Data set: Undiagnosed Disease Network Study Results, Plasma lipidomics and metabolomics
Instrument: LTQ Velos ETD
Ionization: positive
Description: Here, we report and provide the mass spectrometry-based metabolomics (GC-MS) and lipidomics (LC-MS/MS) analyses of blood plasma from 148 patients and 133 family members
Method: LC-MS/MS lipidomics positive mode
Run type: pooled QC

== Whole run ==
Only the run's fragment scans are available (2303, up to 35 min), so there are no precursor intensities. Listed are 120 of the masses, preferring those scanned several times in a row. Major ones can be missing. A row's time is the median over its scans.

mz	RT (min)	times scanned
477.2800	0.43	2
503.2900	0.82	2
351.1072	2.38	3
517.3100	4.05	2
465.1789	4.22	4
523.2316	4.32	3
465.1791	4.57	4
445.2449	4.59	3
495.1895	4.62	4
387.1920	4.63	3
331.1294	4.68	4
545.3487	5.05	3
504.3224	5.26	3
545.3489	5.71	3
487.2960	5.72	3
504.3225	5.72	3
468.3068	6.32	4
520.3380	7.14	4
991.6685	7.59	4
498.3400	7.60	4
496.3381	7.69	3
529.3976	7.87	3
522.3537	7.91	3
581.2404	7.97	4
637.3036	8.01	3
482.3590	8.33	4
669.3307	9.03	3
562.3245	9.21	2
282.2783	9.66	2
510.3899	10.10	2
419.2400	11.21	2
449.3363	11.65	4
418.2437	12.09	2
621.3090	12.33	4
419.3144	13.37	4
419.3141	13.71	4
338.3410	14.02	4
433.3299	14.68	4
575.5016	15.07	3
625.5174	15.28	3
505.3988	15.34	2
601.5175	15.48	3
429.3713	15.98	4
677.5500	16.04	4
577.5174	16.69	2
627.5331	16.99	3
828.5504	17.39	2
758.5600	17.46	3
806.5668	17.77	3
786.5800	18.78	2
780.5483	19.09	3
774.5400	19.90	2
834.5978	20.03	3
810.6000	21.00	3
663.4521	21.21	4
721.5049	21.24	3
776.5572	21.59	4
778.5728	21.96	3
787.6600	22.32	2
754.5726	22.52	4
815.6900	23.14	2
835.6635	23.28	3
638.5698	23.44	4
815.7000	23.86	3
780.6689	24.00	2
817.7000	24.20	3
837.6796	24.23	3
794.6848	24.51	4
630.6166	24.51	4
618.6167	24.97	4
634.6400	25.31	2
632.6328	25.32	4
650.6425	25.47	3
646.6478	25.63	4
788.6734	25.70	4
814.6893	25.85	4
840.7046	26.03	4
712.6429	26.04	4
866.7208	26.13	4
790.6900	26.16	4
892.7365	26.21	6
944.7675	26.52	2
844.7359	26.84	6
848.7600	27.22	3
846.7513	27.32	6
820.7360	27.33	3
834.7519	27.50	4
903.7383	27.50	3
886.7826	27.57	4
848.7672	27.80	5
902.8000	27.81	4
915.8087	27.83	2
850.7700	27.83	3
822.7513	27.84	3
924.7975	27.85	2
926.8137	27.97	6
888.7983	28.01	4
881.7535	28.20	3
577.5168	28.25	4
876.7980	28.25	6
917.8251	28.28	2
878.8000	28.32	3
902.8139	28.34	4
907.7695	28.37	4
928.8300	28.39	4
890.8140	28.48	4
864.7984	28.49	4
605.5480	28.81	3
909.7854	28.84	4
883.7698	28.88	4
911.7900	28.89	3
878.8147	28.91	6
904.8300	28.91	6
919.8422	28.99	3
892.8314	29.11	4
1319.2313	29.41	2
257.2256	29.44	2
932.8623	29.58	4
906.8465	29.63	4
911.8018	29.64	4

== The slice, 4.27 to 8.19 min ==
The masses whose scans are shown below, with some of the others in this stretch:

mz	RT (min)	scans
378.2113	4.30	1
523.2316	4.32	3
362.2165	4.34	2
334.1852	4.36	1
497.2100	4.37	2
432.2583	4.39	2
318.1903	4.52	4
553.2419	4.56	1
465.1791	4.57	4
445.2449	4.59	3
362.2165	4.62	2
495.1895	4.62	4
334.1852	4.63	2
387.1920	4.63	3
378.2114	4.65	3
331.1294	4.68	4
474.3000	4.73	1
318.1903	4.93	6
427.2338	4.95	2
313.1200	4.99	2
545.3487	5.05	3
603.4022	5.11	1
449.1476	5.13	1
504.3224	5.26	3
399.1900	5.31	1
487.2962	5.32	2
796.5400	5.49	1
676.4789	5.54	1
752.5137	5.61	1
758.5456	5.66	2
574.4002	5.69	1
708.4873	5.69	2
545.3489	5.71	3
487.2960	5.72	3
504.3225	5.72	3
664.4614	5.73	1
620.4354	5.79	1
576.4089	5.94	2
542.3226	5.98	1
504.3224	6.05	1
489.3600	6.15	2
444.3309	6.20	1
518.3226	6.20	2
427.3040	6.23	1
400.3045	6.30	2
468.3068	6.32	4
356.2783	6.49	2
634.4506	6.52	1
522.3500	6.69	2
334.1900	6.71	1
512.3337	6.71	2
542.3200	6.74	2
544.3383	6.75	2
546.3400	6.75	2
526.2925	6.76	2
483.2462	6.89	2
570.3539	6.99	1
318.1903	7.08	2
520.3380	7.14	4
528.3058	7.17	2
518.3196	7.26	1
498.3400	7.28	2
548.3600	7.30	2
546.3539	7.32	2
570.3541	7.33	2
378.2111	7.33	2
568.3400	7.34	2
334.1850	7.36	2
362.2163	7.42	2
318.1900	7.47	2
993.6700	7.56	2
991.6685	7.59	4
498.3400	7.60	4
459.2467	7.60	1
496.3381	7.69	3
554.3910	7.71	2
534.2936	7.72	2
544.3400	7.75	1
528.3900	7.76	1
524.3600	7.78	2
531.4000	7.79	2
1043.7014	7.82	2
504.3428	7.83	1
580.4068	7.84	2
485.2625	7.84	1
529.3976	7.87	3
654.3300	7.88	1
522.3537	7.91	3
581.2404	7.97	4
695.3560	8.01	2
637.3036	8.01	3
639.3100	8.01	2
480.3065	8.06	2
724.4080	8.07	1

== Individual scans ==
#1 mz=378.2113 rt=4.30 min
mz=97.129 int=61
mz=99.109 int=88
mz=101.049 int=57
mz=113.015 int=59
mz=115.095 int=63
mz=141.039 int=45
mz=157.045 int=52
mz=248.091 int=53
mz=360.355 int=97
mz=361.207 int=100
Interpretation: Tentative composition C17H32NO8+. This scan alone may not settle the call.

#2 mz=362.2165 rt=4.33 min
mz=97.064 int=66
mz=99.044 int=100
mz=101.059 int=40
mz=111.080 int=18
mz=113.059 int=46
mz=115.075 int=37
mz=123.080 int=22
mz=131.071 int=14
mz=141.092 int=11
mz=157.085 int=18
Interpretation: C17H32NO7+; most likely C17H28O7 as [M+NH4]+. No structure assigned. Estimated probability 0.79.
Fragment ions: 97.064 C6H9O+ | 99.044 C5H7O2+ | 101.059 C5H9O2+ | 111.080 C7H11O+ | 113.059 C6H9O2+ | 115.075 C6H11O2+ | 123.080 C8H11O+ | 131.071 C6H11O3+ | 157.085 C8H13O3+

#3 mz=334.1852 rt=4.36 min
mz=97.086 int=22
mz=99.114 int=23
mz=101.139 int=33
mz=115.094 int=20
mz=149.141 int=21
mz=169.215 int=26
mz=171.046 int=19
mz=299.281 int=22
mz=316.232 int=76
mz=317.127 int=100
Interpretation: Ion formula C15H28NO7+; adduct and structure open. This scan alone may not settle the call. Much of the strong signal is not assigned to this ion.

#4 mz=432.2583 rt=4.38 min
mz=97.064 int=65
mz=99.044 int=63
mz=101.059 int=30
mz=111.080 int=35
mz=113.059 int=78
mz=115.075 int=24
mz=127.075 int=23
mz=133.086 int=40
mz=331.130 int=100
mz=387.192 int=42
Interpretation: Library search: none. No confident formula. Low-mass fragments fit 133.086 C6H13O3+, 127.075 C7H11O2+, 115.075 C6H11O2+, 113.059 C6H9O2+, 111.080 C7H11O+, 101.059 C5H9O2+, 99.044 C5H7O2+, 97.064 C6H9O+.

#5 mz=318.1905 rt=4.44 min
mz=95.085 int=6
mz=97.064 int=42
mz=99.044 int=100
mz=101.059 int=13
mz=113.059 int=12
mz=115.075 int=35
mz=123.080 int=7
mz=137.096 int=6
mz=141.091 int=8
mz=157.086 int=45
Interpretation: C15H28NO6+; most likely C15H24O6 as [M+NH4]+. No structure assigned. Estimated probability 0.87.
Fragment ions: 95.085 C7H11+ | 97.064 C6H9O+ | 99.044 C5H7O2+ | 101.059 C5H9O2+ | 113.059 C6H9O2+ | 115.075 C6H11O2+ | 123.080 C8H11O+ | 137.096 C9H13O+ | 141.091 C8H13O2+ | 157.086 C8H13O3+
Chance of each structure for C15H24O6 [M+NH4]+: CC=COC1C(C2COC(C)(C)O2)OC2OC(C)(C)OC21 (0.11) | something else (0.89)

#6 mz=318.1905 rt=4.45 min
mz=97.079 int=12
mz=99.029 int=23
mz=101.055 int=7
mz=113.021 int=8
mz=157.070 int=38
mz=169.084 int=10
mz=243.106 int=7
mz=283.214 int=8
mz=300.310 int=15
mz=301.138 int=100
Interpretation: Ion formula C15H28NO6+; adduct and structure open. This scan alone may not settle the call. Much of the strong signal is not assigned to this ion.

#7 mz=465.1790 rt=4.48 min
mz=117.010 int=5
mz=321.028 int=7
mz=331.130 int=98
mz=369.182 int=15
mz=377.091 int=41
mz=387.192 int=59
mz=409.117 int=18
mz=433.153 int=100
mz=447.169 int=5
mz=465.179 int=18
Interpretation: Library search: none. Tentative formulas, best first: C20H35O8P2+, score 0.76. If right, neutral C20H34O8P2, [M+H]+. Assuming C20H35O8P2+: fragment formulas: 447.169 C20H33O7P2+, 433.153 C19H31O7P2+, 409.117 C16H27O8P2+, 377.091 C15H23O7P2+, 369.182 C19H30O5P+, 321.028 C11H15O7P2+. Losses from the precursor: CH4O to 433.153, C4H8 to 409.117.

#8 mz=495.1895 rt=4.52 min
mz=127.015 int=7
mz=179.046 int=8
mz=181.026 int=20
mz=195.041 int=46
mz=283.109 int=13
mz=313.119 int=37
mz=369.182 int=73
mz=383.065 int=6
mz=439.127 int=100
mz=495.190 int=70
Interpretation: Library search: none. Tentative formulas, best first: C21H37O9P2+, score 0.83. If right, neutral C21H36O9P2, [M+H]+. Assuming C21H37O9P2+: assigned product ions: 439.127 C17H29O9P2+, 383.065 C13H21O9P2+, 369.182 C19H30O5P+, 313.119 C15H22O5P+, 283.109 C14H20O4P+, 195.041 C6H12O5P+, 181.026 C5H10O5P+, 179.046 C6H12O4P+, 127.015 C2H8O4P+. Losses from the precursor: C4H8 to 439.127.

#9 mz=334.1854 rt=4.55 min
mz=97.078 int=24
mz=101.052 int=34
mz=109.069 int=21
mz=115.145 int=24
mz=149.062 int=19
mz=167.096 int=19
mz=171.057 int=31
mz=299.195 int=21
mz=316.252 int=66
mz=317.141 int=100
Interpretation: Ion formula C15H28NO7+; adduct and structure open. This scan alone may not settle the call. Much of the strong signal is not assigned to this ion.

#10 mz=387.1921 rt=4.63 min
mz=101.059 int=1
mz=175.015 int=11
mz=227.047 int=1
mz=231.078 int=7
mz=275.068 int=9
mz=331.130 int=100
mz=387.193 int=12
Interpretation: Tentative composition C22H23N6O+. May be an in-source fragment. Estimated probability 0.76.
Fragment ions: 331.130 C18H15N6O+ loss of C4H8 | 387.193 C22H23N6O+ (precursor)

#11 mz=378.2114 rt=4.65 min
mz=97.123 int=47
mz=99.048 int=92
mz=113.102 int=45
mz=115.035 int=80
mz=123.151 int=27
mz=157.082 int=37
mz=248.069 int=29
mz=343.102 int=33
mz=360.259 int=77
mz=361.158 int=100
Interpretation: Tentative composition C17H32NO8+. This scan alone may not settle the call. Much of the strong signal is not assigned to this ion.

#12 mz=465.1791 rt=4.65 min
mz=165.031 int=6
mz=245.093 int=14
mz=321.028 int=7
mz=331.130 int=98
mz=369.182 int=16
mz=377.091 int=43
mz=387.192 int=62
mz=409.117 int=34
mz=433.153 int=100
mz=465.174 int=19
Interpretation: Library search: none. Tentative formulas, best first: C20H35O8P2+, score 0.73. If right, neutral C20H34O8P2, [M+H]+. Assuming C20H35O8P2+: peaks explained: 433.153 C19H31O7P2+, 409.117 C16H27O8P2+, 377.091 C15H23O7P2+, 369.182 C19H30O5P+, 321.028 C11H15O7P2+, 245.093 C11H18O4P+, 165.031 C5H10O4P+. Losses from the precursor: CH4O to 433.153, C4H8 to 409.117.

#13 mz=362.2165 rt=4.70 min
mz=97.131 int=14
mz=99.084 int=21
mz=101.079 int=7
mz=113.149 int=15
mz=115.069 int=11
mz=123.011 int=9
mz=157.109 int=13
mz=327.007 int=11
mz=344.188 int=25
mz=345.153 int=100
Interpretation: Ion formula C17H32NO7+; adduct and structure open. This scan alone may not settle the call. Much of the strong signal is not assigned to this ion.

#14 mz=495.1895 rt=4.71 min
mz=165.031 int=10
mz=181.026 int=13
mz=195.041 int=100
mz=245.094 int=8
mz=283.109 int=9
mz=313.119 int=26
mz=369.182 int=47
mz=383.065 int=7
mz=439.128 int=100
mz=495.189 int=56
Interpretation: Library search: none. Tentative formulas, best first: C21H37O9P2+, score 0.70. If right, neutral C21H36O9P2, [M+H]+. Assuming C21H37O9P2+: fragments: 439.128 C17H29O9P2+, 383.065 C13H21O9P2+, 369.182 C19H30O5P+, 313.119 C15H22O5P+, 283.109 C14H20O4P+, 245.094 C11H18O4P+, 195.041 C6H12O5P+, 181.026 C5H10O5P+, 165.031 C5H10O4P+. Losses from the precursor: C4H8 to 439.128.

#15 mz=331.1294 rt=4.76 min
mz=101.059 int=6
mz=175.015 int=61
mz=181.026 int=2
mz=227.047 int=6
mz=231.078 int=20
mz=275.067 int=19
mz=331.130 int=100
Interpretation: Tentative composition C15H24O6P+. Estimated probability 0.50.
Fragment ions: 101.059 C5H9O2+ | 175.015 C6H8O4P+ | 227.047 C10H12O4P+ | 231.078 C10H16O4P+ | 275.067 C11H16O6P+ loss of C4H8 | 331.130 C15H24O6P+ (precursor)
Chance of each structure for C15H23O6P [M+H]+: CCCCOP(=O)(OCC1(CO)COC1)Oc1ccccc1 (in silico) (0.15) | something else (0.85)

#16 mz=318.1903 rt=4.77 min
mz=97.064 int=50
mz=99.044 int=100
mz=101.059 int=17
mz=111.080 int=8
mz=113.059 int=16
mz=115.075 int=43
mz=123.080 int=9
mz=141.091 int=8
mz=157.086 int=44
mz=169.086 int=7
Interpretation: C15H28NO6+; most likely C15H24O6 as [M+NH4]+. No structure assigned. Estimated probability 0.88.
Fragment ions: 97.064 C6H9O+ | 99.044 C5H7O2+ | 101.059 C5H9O2+ | 111.080 C7H11O+ | 113.059 C6H9O2+ | 115.075 C6H11O2+ | 123.080 C8H11O+ | 141.091 C8H13O2+ | 157.086 C8H13O3+ | 169.086 C9H13O3+
Chance of each structure for C15H24O6 [M+NH4]+: CC=COC1C(C2COC(C)(C)O2)OC2OC(C)(C)OC21 (0.11) | something else (0.89)

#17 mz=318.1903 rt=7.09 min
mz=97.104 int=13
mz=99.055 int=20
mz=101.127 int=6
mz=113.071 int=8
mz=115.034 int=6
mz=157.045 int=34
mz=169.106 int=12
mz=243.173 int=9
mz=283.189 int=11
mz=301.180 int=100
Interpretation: Ion formula C15H28NO6+; adduct and structure open. This scan alone may not settle the call. Much of the strong signal is not assigned to this ion.

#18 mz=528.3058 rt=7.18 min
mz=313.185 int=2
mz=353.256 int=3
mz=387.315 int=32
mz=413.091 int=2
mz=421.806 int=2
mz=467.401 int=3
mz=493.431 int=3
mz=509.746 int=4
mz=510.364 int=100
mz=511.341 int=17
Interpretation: Ion formula C27H47NO7P+; adduct and structure open. This scan alone may not settle the call. Much of the strong signal is not assigned to this ion.

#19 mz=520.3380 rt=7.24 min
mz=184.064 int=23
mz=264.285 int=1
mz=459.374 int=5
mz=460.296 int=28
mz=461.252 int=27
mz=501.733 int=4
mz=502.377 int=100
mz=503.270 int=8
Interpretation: Tentative composition C26H51NO7P+. This scan alone may not settle the call.

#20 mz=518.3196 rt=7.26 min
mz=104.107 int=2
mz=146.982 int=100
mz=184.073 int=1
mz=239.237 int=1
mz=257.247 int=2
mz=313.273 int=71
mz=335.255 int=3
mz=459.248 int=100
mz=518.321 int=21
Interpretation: A weak lead: LPC 16:0, C24H50NO7P, [M+Na]+. Estimated probability 0.64.
Fragment ions: 146.982 C2H5NaO4P+ | 313.273 C19H37O3+ | 459.248 C21H41NaO7P+ loss of C3H9N | 518.321 C24H50NNaO7P+ (precursor)

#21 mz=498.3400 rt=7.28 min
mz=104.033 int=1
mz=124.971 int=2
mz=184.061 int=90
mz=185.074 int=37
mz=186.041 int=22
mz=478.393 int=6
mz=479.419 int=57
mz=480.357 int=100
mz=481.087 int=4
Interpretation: Tentative composition C27H48NO7+. This scan alone may not settle the call. Much of the strong signal is not assigned to this ion.

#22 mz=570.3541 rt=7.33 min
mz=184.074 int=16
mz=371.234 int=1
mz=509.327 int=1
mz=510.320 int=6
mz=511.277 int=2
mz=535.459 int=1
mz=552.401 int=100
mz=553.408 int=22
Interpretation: Tentative composition C30H53NO7P+. Much of the strong signal is not assigned to this ion.

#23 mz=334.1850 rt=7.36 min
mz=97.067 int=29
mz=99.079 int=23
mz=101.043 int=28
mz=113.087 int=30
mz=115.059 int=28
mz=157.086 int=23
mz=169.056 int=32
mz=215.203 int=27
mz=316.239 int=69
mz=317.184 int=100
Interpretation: Ion formula C15H28NO7+; adduct and structure open. This scan alone may not settle the call.

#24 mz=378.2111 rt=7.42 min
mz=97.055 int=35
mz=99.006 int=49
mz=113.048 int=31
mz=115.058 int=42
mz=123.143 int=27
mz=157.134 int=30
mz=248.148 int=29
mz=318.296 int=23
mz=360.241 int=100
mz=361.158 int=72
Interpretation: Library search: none. No confident formula. Low-mass fragments fit 157.134 C8H17N2O+.

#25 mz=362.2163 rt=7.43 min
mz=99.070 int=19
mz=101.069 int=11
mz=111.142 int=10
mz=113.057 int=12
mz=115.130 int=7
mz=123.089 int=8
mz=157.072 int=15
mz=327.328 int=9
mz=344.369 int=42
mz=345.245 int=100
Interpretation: Ion formula C17H32NO7+; adduct and structure open. This scan alone may not settle the call.

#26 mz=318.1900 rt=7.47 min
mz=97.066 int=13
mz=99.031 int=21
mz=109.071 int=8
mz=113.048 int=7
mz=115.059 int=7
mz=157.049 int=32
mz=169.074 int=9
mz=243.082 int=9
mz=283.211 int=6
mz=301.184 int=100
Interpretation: Ion formula C15H28NO6+; adduct and structure open. This scan alone may not settle the call.

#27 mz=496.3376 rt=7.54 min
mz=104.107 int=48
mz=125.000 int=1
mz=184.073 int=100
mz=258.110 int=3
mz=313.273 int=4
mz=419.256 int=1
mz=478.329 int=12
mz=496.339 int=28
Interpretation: LPC 16:0, C24H50NO7P, [M+H]+; lysophosphatidylcholine by its class-specific fragments. Branching and the place of the chain on the backbone are not determined.
Fragment ions: 104.107 C5H14NO+ | 184.073 C5H15NO4P+ | 313.273 C19H37O3+ | 478.329 C24H49NO6P+ loss of H2O | 496.339 C24H51NO7P+ (precursor)

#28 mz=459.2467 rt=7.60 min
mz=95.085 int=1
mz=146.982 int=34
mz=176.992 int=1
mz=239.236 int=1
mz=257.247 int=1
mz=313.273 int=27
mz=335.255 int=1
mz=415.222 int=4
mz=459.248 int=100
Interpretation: Tentatively C=COP(=O)(O)OCC(O)COC(=O)CCCCCCCCCCCCCCC or a related isomer (C21H41O7P, [M+Na]+). Estimated probability 0.51. Likely class: Glycerophospholipids.
Fragment ions: 146.982 C2H5NaO4P+ | 313.273 C19H37O3+ | 415.222 C19H37NaO6P+ loss of C2H4O | 459.248 C21H41NaO7P+ (precursor)
Chance of each structure for C21H41O7P [M+Na]+: C=COP(=O)(O)OCC(O)COC(=O)CCCCCCCCCCCCCCC (0.25) | CCCCCCCCCCCCCCCC(=O)OCC(O)COP1(=O)OCCO1 (in silico) (0.10) | something else (0.65)

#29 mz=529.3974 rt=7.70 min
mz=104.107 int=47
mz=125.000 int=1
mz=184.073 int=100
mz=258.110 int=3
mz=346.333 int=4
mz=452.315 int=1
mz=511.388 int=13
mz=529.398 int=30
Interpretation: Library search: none. Tentative formulas, best first: C32H53N2O4+, score 0.83. If right, neutral C32H52N2O4, [M+H]+. Assuming C32H53N2O4+: assigned ions: 511.388 C32H51N2O3+, 104.107 C5H14NO+. Losses from the precursor: H2O to 511.388.

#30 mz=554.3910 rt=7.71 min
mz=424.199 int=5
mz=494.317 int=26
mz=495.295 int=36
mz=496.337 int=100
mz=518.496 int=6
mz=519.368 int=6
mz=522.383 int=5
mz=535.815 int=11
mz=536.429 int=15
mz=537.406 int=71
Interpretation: Tentative composition C26H57N3O7P+. This scan alone may not settle the call.

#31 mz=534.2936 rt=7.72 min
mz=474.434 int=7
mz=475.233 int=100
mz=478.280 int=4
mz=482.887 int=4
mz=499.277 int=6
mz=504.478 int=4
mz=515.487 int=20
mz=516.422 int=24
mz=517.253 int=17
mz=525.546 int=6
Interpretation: Elutes with scan 27, and together they fit one molecule, C24H50NO7P, as [M+H]+ there and [M+K]+ here. That would make the ion C24H50KNO7P+.

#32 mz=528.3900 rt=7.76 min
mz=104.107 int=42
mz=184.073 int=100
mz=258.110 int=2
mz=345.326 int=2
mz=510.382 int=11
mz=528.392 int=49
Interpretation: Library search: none. No confident formula. Losses from the precursor: H2O to 510.382. Low-mass fragments fit 104.107 C5H14NO+.

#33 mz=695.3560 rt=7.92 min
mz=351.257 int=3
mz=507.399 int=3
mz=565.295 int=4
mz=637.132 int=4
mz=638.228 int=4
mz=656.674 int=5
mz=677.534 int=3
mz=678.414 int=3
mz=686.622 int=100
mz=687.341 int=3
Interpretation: Tentative composition C35H57N2O8P2+. This ion alone may not settle the call. Much of the strong signal is not assigned to this ion.

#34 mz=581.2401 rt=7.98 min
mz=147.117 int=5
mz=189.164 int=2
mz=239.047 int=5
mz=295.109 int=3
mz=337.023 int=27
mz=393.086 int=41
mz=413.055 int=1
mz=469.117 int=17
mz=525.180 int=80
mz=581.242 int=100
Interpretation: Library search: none. Tentative formulas, best first: C29H43O8P2+, score 0.10. Losses from the precursor: C4H8 to 525.180. Low-mass fragments fit 147.117 C11H15+.

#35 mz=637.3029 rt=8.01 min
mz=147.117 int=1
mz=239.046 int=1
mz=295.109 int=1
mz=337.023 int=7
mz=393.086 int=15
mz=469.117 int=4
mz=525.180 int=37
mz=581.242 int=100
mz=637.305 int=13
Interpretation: Tentative composition C33H51O8P2+. This ion alone may not settle the call. Estimated probability 0.71.
Fragment ions: 337.023 C11H15O8P2+ | 393.086 C15H23O8P2+ | 469.117 C21H27O8P2+ | 525.180 C25H35O8P2+ | 581.242 C29H43O8P2+ loss of C4H8 | 637.305 C33H51O8P2+ (precursor)

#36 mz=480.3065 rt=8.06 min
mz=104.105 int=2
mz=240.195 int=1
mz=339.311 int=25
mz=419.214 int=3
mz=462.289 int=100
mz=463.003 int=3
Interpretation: Tentative composition C23H47NO7P+. This scan alone may not settle the call.

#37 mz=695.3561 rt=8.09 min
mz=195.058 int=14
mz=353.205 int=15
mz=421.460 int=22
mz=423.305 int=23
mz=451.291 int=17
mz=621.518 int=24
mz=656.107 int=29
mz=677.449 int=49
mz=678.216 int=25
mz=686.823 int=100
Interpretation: Tentative composition C35H57N2O8P2+. This ion alone may not settle the call.

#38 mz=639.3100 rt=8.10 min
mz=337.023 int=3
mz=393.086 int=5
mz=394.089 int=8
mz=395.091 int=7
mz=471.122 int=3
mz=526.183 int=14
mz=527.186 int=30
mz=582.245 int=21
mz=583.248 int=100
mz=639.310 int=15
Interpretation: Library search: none. Tentative formulas, best first: C31H47N2O12+, score 0.12. Losses from the precursor: C4H8 to 583.248.

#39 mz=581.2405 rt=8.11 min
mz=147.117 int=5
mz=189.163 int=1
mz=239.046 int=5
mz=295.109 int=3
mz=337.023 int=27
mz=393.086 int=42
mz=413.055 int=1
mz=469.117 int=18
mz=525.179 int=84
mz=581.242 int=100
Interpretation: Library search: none. Tentative formulas, best first: C29H43O8P2+, score 0.29. Losses from the precursor: C4H8 to 525.179. Low-mass fragments fit 147.117 C11H15+.

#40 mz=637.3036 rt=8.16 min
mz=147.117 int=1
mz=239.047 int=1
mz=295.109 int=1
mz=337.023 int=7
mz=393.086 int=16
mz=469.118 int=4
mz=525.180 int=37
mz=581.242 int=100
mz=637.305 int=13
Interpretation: Tentative composition C33H51O8P2+. This ion alone may not settle the call. Estimated probability 0.72.
Fragment ions: 337.023 C11H15O8P2+ | 393.086 C15H23O8P2+ | 525.180 C25H35O8P2+ | 581.242 C29H43O8P2+ loss of C4H8 | 637.305 C33H51O8P2+ (precursor)

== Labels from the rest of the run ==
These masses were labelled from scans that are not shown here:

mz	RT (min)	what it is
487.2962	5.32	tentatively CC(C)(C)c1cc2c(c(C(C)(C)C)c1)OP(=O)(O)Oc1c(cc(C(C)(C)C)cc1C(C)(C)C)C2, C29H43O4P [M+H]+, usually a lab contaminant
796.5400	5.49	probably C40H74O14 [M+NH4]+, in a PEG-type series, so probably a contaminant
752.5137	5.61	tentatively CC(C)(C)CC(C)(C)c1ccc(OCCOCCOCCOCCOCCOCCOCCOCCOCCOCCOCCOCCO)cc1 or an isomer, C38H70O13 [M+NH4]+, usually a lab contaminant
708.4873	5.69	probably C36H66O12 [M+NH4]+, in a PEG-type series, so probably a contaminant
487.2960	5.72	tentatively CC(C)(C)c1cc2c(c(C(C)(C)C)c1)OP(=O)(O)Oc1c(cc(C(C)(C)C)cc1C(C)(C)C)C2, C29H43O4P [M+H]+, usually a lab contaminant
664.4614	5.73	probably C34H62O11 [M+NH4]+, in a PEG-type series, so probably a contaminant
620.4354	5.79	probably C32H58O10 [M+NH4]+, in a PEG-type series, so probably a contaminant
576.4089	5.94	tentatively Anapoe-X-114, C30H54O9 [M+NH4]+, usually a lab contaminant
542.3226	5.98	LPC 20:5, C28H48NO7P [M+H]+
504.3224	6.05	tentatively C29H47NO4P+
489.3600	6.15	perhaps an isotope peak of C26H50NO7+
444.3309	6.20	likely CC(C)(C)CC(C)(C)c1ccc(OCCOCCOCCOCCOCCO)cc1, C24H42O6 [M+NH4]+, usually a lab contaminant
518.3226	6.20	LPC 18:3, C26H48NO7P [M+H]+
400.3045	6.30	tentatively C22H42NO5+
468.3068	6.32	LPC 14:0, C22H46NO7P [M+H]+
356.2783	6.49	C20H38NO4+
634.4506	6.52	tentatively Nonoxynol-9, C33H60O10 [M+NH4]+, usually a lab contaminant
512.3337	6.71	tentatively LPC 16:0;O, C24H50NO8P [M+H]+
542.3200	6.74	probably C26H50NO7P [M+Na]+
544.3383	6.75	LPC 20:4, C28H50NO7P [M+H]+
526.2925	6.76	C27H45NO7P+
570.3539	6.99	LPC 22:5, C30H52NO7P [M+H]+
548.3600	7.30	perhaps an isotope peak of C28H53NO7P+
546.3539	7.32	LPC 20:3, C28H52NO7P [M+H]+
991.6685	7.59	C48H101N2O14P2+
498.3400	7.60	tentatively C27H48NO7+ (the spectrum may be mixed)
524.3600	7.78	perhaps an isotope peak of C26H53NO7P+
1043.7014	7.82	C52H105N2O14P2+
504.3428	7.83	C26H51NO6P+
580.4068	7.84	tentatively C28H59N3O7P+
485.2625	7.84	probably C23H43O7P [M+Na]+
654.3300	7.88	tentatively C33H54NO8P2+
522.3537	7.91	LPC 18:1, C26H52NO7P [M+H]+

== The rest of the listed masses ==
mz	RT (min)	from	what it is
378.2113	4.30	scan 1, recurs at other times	tentatively C17H32NO8+ (perhaps background, or a peak's tail)
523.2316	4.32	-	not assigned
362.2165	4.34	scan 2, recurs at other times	probably C17H28O7 [M+NH4]+ (perhaps background, or a peak's tail)
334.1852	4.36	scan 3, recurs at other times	probably C15H28NO7+ (the spectrum may be mixed) (perhaps background, or a peak's tail)
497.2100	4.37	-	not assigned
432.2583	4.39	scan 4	not assigned
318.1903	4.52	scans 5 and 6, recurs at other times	probably C15H24O6 [M+NH4]+ (perhaps background, or a peak's tail)
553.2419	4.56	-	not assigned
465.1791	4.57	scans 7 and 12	not assigned
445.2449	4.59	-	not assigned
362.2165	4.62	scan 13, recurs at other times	probably C17H32NO7+ (the spectrum may be mixed) (perhaps background, or a peak's tail)
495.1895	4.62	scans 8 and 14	not assigned
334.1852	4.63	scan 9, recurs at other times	probably C15H28NO7+ (the spectrum may be mixed) (perhaps background, or a peak's tail)
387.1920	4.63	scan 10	tentatively C22H23N6O+
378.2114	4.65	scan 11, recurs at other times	tentatively C17H32NO8+ (the spectrum may be mixed) (perhaps background, or a peak's tail)
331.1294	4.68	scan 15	tentatively C15H24O6P+
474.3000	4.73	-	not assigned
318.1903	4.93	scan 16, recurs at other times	probably C15H24O6 [M+NH4]+ (perhaps background, or a peak's tail)
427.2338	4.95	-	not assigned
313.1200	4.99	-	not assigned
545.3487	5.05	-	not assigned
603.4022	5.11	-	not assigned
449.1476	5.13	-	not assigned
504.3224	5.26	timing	probably [M+NH4]+ of the molecule that gives 487.2962 (C29H43O4P), usually a lab contaminant
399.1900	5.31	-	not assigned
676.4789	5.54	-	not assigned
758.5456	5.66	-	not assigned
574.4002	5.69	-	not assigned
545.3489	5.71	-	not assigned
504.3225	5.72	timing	probably [M+NH4]+ of the molecule that gives 487.2960 (C29H43O4P), usually a lab contaminant
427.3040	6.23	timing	probably [M+H]+ of the molecule that gives 444.3309 (likely CC(C)(C)CC(C)(C)c1ccc(OCCOCCOCCOCCOCCO)cc1), usually a lab contaminant
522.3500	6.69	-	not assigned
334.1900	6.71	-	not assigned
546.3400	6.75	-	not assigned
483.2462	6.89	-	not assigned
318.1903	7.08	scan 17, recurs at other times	probably C15H28NO6+ (the spectrum may be mixed) (perhaps background, or a peak's tail)
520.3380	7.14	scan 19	tentatively C26H51NO7P+
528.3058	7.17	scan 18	probably C27H47NO7P+ (the spectrum may be mixed)
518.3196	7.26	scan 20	tentatively LPC 16:0, C24H50NO7P [M+Na]+
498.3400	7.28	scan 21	tentatively C27H48NO7+ (the spectrum may be mixed)
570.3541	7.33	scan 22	tentatively C30H53NO7P+ (the spectrum may be mixed)
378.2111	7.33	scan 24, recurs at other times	not assigned (perhaps background, or a peak's tail)
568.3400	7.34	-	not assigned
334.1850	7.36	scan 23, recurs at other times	probably C15H28NO7+ (perhaps background, or a peak's tail)
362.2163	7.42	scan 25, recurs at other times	probably C17H32NO7+ (perhaps background, or a peak's tail)
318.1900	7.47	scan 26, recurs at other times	probably C15H28NO6+ (perhaps background, or a peak's tail)
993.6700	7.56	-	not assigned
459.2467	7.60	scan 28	tentatively C=COP(=O)(O)OCC(O)COC(=O)CCCCCCCCCCCCCCC or an isomer, C21H41O7P [M+Na]+
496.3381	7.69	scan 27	LPC 16:0, C24H50NO7P [M+H]+
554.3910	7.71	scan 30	tentatively C26H57N3O7P+
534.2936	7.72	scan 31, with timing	probably [M+K]+ of the molecule that gives 496.3381 (LPC 16:0)
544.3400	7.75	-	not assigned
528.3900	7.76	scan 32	not assigned
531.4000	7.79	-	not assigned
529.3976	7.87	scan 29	not assigned
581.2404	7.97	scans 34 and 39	not assigned
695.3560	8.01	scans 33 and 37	tentatively C35H57N2O8P2+ (the spectrum may be mixed)
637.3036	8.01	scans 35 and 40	tentatively C33H51O8P2+
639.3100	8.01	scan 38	not assigned
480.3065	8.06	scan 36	tentatively C23H47NO7P+
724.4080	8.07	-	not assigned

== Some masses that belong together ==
- At 5.32 min, 2 masses probably come from one molecule, tentatively CC(C)(C)c1cc2c(c(C(C)(C)C)c1)OP(=O)(O)Oc1c(cc(C(C)(C)C)cc1C(C)(C)C)C2 (C29H43O4P), usually a lab contaminant: 487.2962 [M+H]+ and 504.3224 [M+NH4]+.
- At 5.72 min, 2 masses probably come from one molecule, tentatively CC(C)(C)c1cc2c(c(C(C)(C)C)c1)OP(=O)(O)Oc1c(cc(C(C)(C)C)cc1C(C)(C)C)C2 (C29H43O4P), usually a lab contaminant: 487.2960 [M+H]+ and 504.3225 [M+NH4]+.
- At 6.20 min, 2 masses probably come from one molecule, likely CC(C)(C)CC(C)(C)c1ccc(OCCOCCOCCOCCOCCO)cc1 (C24H42O6), usually a lab contaminant: 444.3309 [M+NH4]+ and 427.3040 [M+H]+.
- At 7.69 min, 2 masses probably come from one molecule, LPC 16:0 (C24H50NO7P): 496.3381 [M+H]+ and 534.2936 [M+K]+.